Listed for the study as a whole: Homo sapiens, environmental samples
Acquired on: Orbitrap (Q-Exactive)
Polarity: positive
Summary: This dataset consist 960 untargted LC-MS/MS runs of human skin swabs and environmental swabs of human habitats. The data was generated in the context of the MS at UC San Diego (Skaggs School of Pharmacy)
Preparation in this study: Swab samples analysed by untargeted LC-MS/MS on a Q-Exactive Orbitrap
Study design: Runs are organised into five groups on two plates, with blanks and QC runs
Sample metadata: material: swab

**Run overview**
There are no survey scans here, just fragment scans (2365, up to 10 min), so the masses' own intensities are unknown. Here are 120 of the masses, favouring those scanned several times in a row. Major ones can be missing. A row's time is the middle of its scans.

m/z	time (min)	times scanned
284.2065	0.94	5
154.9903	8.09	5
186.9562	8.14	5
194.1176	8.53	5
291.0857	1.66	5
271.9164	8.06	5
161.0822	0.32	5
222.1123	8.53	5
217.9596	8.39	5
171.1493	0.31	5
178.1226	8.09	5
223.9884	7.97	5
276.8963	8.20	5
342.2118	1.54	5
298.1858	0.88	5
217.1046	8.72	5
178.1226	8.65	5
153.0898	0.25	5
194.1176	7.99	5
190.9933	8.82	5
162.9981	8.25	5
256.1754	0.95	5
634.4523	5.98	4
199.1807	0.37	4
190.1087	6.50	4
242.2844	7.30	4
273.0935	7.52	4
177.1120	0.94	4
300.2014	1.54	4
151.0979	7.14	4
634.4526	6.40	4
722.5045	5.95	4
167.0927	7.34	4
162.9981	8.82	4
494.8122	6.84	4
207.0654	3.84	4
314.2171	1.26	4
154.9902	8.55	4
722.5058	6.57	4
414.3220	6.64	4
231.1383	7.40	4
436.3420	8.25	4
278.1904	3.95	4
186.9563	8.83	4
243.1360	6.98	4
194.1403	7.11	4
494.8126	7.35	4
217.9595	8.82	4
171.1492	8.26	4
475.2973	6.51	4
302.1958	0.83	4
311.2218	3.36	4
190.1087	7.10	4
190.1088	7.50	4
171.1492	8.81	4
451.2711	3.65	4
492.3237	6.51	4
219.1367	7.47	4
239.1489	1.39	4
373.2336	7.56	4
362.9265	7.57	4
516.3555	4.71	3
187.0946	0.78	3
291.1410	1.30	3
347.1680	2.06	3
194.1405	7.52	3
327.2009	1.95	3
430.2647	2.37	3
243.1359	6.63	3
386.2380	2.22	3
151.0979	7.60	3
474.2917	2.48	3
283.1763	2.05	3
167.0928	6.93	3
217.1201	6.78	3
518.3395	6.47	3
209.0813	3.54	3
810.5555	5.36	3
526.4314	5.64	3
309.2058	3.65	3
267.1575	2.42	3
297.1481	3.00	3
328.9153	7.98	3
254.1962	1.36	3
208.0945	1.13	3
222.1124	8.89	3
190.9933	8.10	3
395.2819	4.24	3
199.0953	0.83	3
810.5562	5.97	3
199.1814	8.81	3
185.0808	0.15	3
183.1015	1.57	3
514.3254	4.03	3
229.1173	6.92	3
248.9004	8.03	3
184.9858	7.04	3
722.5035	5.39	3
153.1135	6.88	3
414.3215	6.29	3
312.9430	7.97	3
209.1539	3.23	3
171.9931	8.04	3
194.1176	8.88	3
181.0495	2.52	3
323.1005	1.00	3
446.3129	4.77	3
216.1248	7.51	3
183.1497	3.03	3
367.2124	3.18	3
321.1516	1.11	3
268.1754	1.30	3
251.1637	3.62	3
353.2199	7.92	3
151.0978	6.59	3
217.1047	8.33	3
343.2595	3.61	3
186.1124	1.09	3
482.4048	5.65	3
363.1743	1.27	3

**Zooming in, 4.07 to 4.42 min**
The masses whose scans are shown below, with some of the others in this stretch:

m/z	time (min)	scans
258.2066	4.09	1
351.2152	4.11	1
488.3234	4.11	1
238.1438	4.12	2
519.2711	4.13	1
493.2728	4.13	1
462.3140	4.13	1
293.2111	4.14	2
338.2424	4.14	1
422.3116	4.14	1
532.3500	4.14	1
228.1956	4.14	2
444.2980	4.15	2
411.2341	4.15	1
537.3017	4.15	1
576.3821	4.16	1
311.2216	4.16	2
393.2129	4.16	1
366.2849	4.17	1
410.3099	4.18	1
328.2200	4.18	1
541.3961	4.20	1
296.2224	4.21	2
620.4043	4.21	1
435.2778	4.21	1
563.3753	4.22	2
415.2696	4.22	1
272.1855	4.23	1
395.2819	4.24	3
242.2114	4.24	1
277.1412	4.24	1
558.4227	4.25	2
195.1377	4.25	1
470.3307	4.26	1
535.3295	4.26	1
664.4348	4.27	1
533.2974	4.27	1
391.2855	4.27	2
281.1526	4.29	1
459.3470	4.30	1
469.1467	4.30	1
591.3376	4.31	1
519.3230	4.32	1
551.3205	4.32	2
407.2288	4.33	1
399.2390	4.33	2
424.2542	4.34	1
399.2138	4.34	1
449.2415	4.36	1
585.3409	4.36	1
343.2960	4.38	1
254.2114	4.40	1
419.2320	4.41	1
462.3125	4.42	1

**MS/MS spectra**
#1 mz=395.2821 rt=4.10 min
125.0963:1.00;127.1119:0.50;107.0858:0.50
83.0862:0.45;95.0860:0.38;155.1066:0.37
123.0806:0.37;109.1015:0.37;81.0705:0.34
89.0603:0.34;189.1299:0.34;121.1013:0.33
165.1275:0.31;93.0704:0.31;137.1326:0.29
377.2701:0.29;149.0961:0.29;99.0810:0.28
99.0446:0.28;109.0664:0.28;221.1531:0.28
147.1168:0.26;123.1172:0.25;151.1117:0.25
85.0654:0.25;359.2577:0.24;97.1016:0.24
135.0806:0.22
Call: Small ions: 165.1275 C11H17O+, 151.1117 C10H15O+, 149.0961 C10H13O+, 147.1168 C11H15+, 137.1326 C10H17+, 135.0806 C9H11O+, 127.1119 C8H15O+, 125.0963 C8H13O+, 123.1172 C9H15+, 123.0806 C8H11O+, 121.1013 C9H13+, 109.1015 C8H13+, 107.0858 C8H11+, 99.0810 C6H11O+, 99.0446 C5H7O2+, 97.1016 C7H13+, 95.0860 C7H11+, 93.0704 C7H9+, 89.0603 C4H9O2+, 85.0654 C5H9O+, 83.0862 C6H11+, 81.0705 C6H9+. Possible markers: 89.0603 (polyethylene glycol unit). Candidate ion formulas, none certain: C20H43O5S+, score 0.18; C22H40N2O2P+, score 0.12. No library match.

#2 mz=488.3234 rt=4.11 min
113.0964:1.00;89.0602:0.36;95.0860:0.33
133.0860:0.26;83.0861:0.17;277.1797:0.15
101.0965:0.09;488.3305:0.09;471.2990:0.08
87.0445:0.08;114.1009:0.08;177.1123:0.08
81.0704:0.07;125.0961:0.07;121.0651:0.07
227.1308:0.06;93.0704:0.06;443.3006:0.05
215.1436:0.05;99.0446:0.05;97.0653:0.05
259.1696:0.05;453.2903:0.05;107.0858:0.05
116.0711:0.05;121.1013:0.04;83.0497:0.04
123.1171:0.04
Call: Small ions: 125.0961 C8H13O+, 121.0651 C8H9O+, 113.0964 C7H13O+, 101.0965 C6H13O+, 99.0446 C5H7O2+, 97.0653 C6H9O+, 95.0860 C7H11+, 93.0704 C7H9+, 89.0602 C4H9O2+, 87.0445 C4H7O2+, 83.0861 C6H11+, 81.0704 C6H9+. Possible markers: 89.0602 (polyethylene glycol unit). Candidate ion formulas, none certain: C25H46NO8+, score 0.16. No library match.

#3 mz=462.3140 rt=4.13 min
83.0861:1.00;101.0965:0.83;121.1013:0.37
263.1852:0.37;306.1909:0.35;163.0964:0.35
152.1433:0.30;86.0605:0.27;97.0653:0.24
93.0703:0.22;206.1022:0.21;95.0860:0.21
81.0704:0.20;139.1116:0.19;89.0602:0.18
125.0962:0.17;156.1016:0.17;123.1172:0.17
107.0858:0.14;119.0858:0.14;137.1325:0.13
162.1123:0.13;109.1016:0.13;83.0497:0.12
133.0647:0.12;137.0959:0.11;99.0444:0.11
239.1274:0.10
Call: Small ions: 152.1433 C10H18N+, 137.1325 C10H17+, 125.0962 C8H13O+, 123.1172 C9H15+, 121.1013 C9H13+, 119.0858 C9H11+, 109.1016 C8H13+, 107.0858 C8H11+, 101.0965 C6H13O+, 99.0444 C5H7O2+, 97.0653 C6H9O+, 95.0860 C7H11+, 93.0703 C7H9+, 89.0602 C4H9O2+, 86.0605 C4H8NO+, 83.0861 C6H11+, 83.0497 C5H7O+, 81.0704 C6H9+. Possible markers: 89.0602 (polyethylene glycol unit). No confident formula. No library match.

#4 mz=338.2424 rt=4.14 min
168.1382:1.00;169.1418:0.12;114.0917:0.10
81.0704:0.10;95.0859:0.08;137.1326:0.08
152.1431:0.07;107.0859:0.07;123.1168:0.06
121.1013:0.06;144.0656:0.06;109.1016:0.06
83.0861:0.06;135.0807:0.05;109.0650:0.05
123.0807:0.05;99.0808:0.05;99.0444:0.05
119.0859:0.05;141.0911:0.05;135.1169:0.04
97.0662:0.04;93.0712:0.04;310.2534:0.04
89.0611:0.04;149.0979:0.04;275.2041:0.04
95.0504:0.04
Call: Small ions: 152.1431 C10H18N+, 144.0656 C6H10NO3+, 137.1326 C10H17+, 135.0807 C9H11O+, 123.1168 C9H15+, 121.1013 C9H13+, 114.0917 C6H12NO+, 109.1016 C8H13+, 107.0859 C8H11+, 95.0859 C7H11+, 83.0861 C6H11+, 81.0704 C6H9+. Candidate ion formulas, none certain: C18H32N3O3+, score 0.08. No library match.

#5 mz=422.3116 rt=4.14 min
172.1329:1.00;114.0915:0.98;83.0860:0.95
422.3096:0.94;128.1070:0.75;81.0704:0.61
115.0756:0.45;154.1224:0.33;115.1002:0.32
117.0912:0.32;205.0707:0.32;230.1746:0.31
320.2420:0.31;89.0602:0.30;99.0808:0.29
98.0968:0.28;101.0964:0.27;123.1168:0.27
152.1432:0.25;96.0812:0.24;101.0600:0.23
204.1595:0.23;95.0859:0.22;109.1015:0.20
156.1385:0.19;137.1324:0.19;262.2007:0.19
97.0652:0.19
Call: Candidate ion formulas, none certain: C21H44NO7+, score 0.70. Under C21H44NO7+: assigned product ions: 262.2007 C13H28NO4+, 230.1746 C12H24NO3+, 205.0707 C8H13O6+, 204.1595 C10H22NO3+, 172.1329 C9H18NO2+, 156.1385 C9H18NO+, 154.1224 C9H16NO+, 152.1432 C10H18N+, 137.1324 C10H17+, 123.1168 C9H15+, 117.0912 C6H13O2+, 115.0756 C6H11O2+, 109.1015 C8H13+, 101.0964 C6H13O+, 101.0600 C5H9O2+, 99.0808 C6H11O+, 97.0652 C6H9O+, 95.0859 C7H11+, 89.0602 C4H9O2+, 83.0860 C6H11+, 81.0704 C6H9+. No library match.

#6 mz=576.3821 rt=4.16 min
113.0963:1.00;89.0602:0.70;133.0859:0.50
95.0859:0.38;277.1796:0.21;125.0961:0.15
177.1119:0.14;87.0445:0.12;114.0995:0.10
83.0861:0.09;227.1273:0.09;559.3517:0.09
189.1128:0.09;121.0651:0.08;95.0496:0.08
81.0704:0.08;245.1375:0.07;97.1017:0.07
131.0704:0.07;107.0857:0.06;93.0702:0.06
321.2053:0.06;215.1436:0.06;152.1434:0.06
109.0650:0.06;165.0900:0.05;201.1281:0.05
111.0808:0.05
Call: Small ions: 152.1434 C10H18N+, 131.0704 C6H11O3+, 125.0961 C8H13O+, 121.0651 C8H9O+, 113.0963 C7H13O+, 111.0808 C7H11O+, 109.0650 C7H9O+, 107.0857 C8H11+, 97.1017 C7H13+, 95.0859 C7H11+, 95.0496 C6H7O+, 93.0702 C7H9+, 89.0602 C4H9O2+, 87.0445 C4H7O2+, 83.0861 C6H11+, 81.0704 C6H9+. Possible markers: 89.0602 (polyethylene glycol unit). No confident formula. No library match.

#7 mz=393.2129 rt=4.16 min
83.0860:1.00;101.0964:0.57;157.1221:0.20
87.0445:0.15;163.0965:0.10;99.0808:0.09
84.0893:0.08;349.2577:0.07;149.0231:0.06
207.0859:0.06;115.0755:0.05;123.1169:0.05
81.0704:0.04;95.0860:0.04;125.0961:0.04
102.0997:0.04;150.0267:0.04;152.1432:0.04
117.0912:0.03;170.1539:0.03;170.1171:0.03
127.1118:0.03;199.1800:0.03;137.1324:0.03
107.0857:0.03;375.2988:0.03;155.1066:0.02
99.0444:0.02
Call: Small ions: 115.0755 C6H11O2+, 101.0964 C6H13O+, 99.0808 C6H11O+, 87.0445 C4H7O2+, 83.0860 C6H11+. Candidate ion formulas, none certain: C18H33O9+, score 0.27; C19H29N4O5+, score 0.10. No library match.

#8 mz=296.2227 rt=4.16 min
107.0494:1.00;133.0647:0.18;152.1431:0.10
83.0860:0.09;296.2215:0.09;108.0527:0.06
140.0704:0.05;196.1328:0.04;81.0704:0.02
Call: Best ion formula, uncertain: C17H30NO3+.
Annotated peaks: 296.2215 C17H30NO3+ precursor | 152.1431 C10H18N+ (C7H12O3 lost) | 140.0704 C7H10NO2+ (C10H20O lost) | 133.0647 C9H9O+ | 107.0494 C7H7O+ (C10H23NO2 lost) | 83.0860 C6H11+

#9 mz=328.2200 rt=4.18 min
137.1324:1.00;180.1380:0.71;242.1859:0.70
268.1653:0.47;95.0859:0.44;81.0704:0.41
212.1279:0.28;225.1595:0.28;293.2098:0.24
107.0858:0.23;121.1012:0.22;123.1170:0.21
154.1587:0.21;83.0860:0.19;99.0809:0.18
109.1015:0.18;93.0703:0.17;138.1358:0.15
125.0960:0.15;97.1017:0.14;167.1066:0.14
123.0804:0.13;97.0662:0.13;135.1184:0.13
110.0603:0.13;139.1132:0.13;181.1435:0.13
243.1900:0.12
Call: Small ions: 154.1587 C10H20N+, 125.0960 C8H13O+, 123.1170 C9H15+, 123.0804 C8H11O+, 121.1012 C9H13+, 110.0603 C6H8NO+, 109.1015 C8H13+, 107.0858 C8H11+, 99.0809 C6H11O+, 97.1017 C7H13+, 95.0859 C7H11+, 93.0703 C7H9+, 83.0860 C6H11+, 81.0704 C6H9+. No confident formula. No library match.

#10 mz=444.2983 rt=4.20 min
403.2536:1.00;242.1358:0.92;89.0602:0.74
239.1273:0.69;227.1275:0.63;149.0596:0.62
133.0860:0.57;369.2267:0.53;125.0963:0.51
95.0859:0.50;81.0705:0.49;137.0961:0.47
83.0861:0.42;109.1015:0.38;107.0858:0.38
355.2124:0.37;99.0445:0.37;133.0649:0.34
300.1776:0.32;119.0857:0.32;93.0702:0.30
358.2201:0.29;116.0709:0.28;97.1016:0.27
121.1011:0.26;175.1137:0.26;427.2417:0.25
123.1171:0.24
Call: Small ions: 137.0961 C9H13O+, 125.0963 C8H13O+, 123.1171 C9H15+, 121.1011 C9H13+, 119.0857 C9H11+, 116.0709 C5H10NO2+, 109.1015 C8H13+, 107.0858 C8H11+, 99.0445 C5H7O2+, 97.1016 C7H13+, 95.0859 C7H11+, 93.0702 C7H9+, 89.0602 C4H9O2+, 83.0861 C6H11+, 81.0705 C6H9+. Possible markers: 89.0602 (polyethylene glycol unit). No confident formula. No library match.

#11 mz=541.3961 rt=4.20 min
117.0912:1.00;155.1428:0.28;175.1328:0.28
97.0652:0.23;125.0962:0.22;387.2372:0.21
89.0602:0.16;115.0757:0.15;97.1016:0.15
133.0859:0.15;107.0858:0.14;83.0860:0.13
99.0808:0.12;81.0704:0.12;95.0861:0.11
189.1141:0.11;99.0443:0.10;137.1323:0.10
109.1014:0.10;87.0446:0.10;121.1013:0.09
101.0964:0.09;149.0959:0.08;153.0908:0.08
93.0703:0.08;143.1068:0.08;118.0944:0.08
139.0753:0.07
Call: [M+H]+ of C27H56O10; best candidate, uncertain: PPG (9), CC(O)COC(C)COC(C)COC(C)COC(C)COC(C)COC(C)COC(C)COC(C)CO. A better scan would help confirm this.
Chance of each structure for C27H56O10 [M+H]+: PPG (9), CC(O)COC(C)COC(C)COC(C)COC(C)COC(C)COC(C)COC(C)COC(C)CO: 0.55 | something else: 0.45
Annotated peaks: 175.1328 C9H19O3+ | 155.1428 C10H19O+ | 153.0908 C9H13O2+ | 149.0959 C10H13O+ | 143.1068 C8H15O2+ | 139.0753 C8H11O2+ | 137.1323 C10H17+ | 125.0962 C8H13O+ | 121.1013 C9H13+ | 117.0912 C6H13O2+ | 115.0757 C6H11O2+ | 109.1014 C8H13+ | 107.0858 C8H11+ | 101.0964 C6H13O+ | 99.0808 C6H11O+ | 99.0443 C5H7O2+ | 97.1016 C7H13+ | 97.0652 C6H9O+ | 95.0861 C7H11+ | 93.0703 C7H9+ | 89.0602 C4H9O2+ | 87.0446 C4H7O2+ | 83.0860 C6H11+ | 81.0704 C6H9+

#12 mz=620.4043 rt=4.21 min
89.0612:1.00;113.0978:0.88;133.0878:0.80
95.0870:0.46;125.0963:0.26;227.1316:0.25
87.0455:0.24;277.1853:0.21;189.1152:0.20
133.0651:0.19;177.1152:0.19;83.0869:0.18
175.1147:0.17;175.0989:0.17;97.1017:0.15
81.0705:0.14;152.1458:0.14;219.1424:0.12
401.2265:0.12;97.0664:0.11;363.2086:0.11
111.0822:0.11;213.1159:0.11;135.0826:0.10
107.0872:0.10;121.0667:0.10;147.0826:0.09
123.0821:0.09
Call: Small ions: 125.0963 C8H13O+, 97.1017 C7H13+, 81.0705 C6H9+. No confident formula. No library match.

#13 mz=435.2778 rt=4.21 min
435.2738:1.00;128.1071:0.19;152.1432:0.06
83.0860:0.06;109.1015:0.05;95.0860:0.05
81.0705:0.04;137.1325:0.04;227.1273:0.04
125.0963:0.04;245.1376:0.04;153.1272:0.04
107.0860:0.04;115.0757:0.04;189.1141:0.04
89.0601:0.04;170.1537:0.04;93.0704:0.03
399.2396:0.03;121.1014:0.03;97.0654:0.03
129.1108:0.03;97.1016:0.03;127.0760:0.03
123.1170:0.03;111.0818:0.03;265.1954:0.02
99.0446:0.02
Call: Small ions: 152.1432 C10H18N+, 137.1325 C10H17+, 128.1071 C7H14NO+, 127.0760 C7H11O2+, 125.0963 C8H13O+, 123.1170 C9H15+, 121.1014 C9H13+, 115.0757 C6H11O2+, 109.1015 C8H13+, 107.0860 C8H11+, 99.0446 C5H7O2+, 97.1016 C7H13+, 97.0654 C6H9O+, 95.0860 C7H11+, 93.0704 C7H9+, 89.0601 C4H9O2+, 83.0860 C6H11+, 81.0705 C6H9+. Possible markers: 89.0601 (polyethylene glycol unit). No confident formula. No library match.

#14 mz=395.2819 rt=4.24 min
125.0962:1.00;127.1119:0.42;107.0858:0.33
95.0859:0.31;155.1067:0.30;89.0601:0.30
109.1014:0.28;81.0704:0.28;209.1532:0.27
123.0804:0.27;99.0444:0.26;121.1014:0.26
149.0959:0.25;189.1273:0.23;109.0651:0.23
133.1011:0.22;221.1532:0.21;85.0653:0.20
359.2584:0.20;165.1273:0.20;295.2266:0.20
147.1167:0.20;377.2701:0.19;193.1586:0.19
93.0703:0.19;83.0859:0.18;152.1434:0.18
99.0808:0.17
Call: Small ions: 155.1067 C9H15O2+, 152.1434 C10H18N+, 147.1167 C11H15+, 127.1119 C8H15O+, 125.0962 C8H13O+, 123.0804 C8H11O+, 121.1014 C9H13+, 109.1014 C8H13+, 109.0651 C7H9O+, 107.0858 C8H11+, 99.0808 C6H11O+, 99.0444 C5H7O2+, 95.0859 C7H11+, 93.0703 C7H9+, 89.0601 C4H9O2+, 85.0653 C5H9O+, 83.0859 C6H11+, 81.0704 C6H9+. Possible markers: 89.0601 (polyethylene glycol unit). Candidate ion formulas, none certain: C20H43O5S+, score 0.12. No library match.

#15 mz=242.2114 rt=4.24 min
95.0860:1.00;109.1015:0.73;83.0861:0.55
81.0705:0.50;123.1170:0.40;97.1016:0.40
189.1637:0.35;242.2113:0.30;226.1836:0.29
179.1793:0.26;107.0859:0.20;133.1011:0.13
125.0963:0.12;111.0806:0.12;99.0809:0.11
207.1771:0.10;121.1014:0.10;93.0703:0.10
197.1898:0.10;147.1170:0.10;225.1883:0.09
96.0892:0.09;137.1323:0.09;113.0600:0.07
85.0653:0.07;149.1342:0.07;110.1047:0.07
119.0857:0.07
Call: Ion formula C14H28NO2+; adduct and structure open.
Annotated peaks: 242.2113 C14H28NO2+ precursor | 197.1898 C13H25O+ (CH3NO lost) | 189.1637 C14H21+ (2 H2O + NH3 lost) | 179.1793 C13H23+ (CH5NO2 lost) | 147.1170 C11H15+ | 137.1323 C10H17+ (C4H11NO2 lost) | 125.0963 C8H13O+ (C6H15NO lost) | 123.1170 C9H15+ (C5H13NO2 lost) | 121.1014 C9H13+ | 119.0857 C9H11+ | 113.0600 C6H9O2+ (C8H19N lost) | 111.0806 C7H11O+ (C7H17NO lost) | 109.1015 C8H13+ (C6H15NO2 lost) | 107.0859 C8H11+ | 99.0809 C6H11O+ (C8H17NO lost) | 97.1016 C7H13+ (C7H15NO2 lost) | 95.0860 C7H11+ (C7H17NO2 lost) | 93.0703 C7H9+ | 85.0653 C5H9O+ (C9H19NO lost) | 83.0861 C6H11+ (C8H17NO2 lost) | 81.0705 C6H9+ (C8H19NO2 lost)

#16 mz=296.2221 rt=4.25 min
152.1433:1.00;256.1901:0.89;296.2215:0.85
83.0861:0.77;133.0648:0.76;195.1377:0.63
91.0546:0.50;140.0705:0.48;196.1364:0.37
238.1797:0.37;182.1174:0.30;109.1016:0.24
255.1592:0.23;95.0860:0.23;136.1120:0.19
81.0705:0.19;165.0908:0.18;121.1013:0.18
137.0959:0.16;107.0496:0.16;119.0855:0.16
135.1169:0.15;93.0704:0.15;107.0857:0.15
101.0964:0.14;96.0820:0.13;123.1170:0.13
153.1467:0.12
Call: Ion formula C17H30NO3+; adduct and structure open.
Annotated peaks: 296.2215 C17H30NO3+ precursor | 256.1901 C14H26NO3+ (C3H4 lost) | 238.1797 C14H24NO2+ (C3H6O lost) | 195.1377 C12H19O2+ (C5H11NO lost) | 182.1174 C10H16NO2+ (C7H14O lost) | 165.0908 C10H13O2+ (C7H17NO lost) | 152.1433 C10H18N+ (C7H12O3 lost) | 140.0705 C7H10NO2+ (C10H20O lost) | 137.0959 C9H13O+ (C8H17NO2 lost) | 136.1120 C9H14N+ (C8H16O3 lost) | 135.1169 C10H15+ (C7H15NO3 lost) | 133.0648 C9H9O+ | 123.1170 C9H15+ (C8H15NO3 lost) | 121.1013 C9H13+ (C8H17NO3 lost) | 119.0855 C9H11+ (C8H19NO3 lost) | 109.1016 C8H13+ (C9H17NO3 lost) | 107.0857 C8H11+ (C9H19NO3 lost) | 107.0496 C7H7O+ (C10H23NO2 lost) | 101.0964 C6H13O+ (C11H17NO2 lost) | 95.0860 C7H11+ | 93.0704 C7H9+ | 91.0546 C7H7+ | 83.0861 C6H11+ | 81.0705 C6H9+

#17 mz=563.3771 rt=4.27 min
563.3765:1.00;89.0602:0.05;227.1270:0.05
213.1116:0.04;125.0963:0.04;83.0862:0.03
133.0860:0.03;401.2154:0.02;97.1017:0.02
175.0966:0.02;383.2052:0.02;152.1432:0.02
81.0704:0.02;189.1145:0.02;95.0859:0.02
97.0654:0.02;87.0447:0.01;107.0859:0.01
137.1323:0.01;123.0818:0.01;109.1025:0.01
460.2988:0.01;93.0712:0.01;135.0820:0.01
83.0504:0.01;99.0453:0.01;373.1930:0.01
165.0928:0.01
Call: Ion formula C27H56NaO10+; adduct and structure open. This ion alone may not settle the call.

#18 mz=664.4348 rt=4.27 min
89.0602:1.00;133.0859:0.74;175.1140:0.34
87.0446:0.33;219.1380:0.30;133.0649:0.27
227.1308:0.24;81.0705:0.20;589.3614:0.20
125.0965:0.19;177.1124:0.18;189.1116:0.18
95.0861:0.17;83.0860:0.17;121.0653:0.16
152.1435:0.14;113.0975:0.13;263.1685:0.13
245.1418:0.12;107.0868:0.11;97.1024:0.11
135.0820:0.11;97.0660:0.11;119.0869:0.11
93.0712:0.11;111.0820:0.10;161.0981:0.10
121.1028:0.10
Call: Small ions: 152.1435 C10H18N+, 125.0965 C8H13O+, 121.0653 C8H9O+, 95.0861 C7H11+, 89.0602 C4H9O2+, 87.0446 C4H7O2+, 83.0860 C6H11+, 81.0705 C6H9+. Possible markers: 89.0602 (polyethylene glycol unit). No confident formula. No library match.

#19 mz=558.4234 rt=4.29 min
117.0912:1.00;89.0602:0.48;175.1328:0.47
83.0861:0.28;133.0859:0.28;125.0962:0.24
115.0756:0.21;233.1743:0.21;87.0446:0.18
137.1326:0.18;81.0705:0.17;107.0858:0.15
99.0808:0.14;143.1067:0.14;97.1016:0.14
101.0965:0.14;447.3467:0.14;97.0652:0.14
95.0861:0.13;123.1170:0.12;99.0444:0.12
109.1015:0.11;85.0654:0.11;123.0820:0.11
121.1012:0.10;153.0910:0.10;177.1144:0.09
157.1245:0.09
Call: Appears at about the same time as scan 11, and together they fit one molecule, C27H56O10, as [M+H]+ there and [M+NH4]+ here. That would make the ion C27H60NO10+.
Chance of each structure for C27H56O10 [M+NH4]+: PPG (9), CC(O)COC(C)COC(C)COC(C)COC(C)COC(C)COC(C)COC(C)COC(C)CO: 0.14 | something else: 0.86
Annotated peaks: 233.1743 C12H25O4+ | 175.1328 C9H19O3+ | 153.0910 C9H13O2+ | 143.1067 C8H15O2+ | 137.1326 C10H17+ | 125.0962 C8H13O+ | 123.1170 C9H15+ | 121.1012 C9H13+ | 117.0912 C6H13O2+ | 115.0756 C6H11O2+ | 109.1015 C8H13+ | 107.0858 C8H11+ | 101.0965 C6H13O+ | 99.0808 C6H11O+ | 99.0444 C5H7O2+ | 97.1016 C7H13+ | 97.0652 C6H9O+ | 95.0861 C7H11+ | 89.0602 C4H9O2+ | 87.0446 C4H7O2+ | 85.0654 C5H9O+ | 83.0861 C6H11+ | 81.0705 C6H9+

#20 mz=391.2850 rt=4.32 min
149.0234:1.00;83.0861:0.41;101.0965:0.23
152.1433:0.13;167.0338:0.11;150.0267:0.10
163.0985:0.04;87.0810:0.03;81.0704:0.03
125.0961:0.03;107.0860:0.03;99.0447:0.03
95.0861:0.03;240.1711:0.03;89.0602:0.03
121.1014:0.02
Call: C24H39O4+; most likely C24H38O4 as [M+H]+. No structure assigned. Class: Benzene and substituted derivatives.
Chance of each structure for C24H38O4 [M+H]+: Dioctyl Phthalate, CCCCCCCCOC(=O)c1ccccc1C(=O)OCCCCCCCC: 0.12 | CCCCCCC(C)OC(=O)c1ccccc1C(=O)OC(C)CCCCCC: 0.05 | bis(ethylhexyl)phthalate, CCCCCC(CC)OC(=O)c1ccccc1C(=O)OC(CC)CCCCC: 0.04 | Diisooctyl phthalate, CC(C)CCCCCOC(=O)c1ccccc1C(=O)OCCCCCC(C)C: 0.04 | something else: 0.75
Annotated peaks: 167.0338 C8H7O4+ | 149.0234 C8H5O3+ | 101.0965 C6H13O+ | 83.0861 C6H11+

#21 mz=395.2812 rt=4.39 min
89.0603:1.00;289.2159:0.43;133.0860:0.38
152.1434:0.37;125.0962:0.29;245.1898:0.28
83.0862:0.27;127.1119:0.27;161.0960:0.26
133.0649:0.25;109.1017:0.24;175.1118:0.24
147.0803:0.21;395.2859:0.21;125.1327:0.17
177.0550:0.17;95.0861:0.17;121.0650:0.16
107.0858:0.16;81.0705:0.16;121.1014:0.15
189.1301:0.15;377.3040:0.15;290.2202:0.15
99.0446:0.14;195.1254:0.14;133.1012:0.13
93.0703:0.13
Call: Best ion formula, uncertain: C23H39O5+. A better scan would help confirm this.
Annotated peaks: 289.2159 C19H29O2+ (C4H10O3 lost) | 245.1898 C17H25O+ (C6H14O4 lost) | 177.0550 C10H9O3+ | 175.1118 C12H15O+ | 161.0960 C11H13O+ | 147.0803 C10H11O+ | 133.0649 C9H9O+ | 127.1119 C8H15O+ | 125.1327 C9H17+ | 125.0962 C8H13O+ | 121.1014 C9H13+ | 121.0650 C8H9O+ | 109.1017 C8H13+ | 107.0858 C8H11+ | 99.0446 C5H7O2+ | 95.0861 C7H11+ | 93.0703 C7H9+ | 83.0862 C6H11+ | 81.0705 C6H9+

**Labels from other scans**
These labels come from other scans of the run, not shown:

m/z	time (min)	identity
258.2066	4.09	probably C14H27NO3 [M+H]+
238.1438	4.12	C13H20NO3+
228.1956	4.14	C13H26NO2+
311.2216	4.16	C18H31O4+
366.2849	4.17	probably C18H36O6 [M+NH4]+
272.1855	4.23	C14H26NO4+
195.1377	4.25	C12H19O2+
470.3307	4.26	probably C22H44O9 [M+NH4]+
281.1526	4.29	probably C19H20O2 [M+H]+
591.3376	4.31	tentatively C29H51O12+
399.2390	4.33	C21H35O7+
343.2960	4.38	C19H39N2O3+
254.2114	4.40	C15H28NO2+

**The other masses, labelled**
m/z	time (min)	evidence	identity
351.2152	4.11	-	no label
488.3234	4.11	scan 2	no label
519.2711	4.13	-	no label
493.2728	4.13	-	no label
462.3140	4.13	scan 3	no label
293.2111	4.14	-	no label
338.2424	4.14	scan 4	no label
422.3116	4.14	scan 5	no label
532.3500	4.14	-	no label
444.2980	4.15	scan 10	no label
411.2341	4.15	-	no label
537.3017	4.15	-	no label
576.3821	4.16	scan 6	no label
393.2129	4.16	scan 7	no label
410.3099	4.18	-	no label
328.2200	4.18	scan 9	no label
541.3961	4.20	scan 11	tentatively PPG (9), C27H56O10 [M+H]+, usually a lab contaminant
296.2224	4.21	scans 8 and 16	tentatively C17H30NO3+
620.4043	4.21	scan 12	no label
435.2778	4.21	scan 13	no label
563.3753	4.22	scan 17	probably C27H56NaO10+
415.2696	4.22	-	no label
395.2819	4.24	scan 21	tentatively C23H39O5+
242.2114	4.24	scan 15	C14H28NO2+
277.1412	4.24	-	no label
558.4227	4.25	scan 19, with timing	probably [M+NH4]+ of the molecule that gives 541.3961 (tentatively PPG (9)), usually a lab contaminant
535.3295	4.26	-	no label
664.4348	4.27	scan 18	no label
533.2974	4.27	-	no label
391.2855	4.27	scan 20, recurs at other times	probably C24H38O4 [M+H]+ (perhaps background, or a peak's tail)
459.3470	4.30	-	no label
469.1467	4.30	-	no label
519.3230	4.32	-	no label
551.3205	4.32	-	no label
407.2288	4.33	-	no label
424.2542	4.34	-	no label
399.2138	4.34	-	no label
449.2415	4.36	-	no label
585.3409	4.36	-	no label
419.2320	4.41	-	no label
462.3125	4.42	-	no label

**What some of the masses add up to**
- At 4.20 min, 2 masses probably come from one molecule, tentatively PPG (9) (C27H56O10), usually a lab contaminant: 541.3961 [M+H]+ and 558.4227 [M+NH4]+.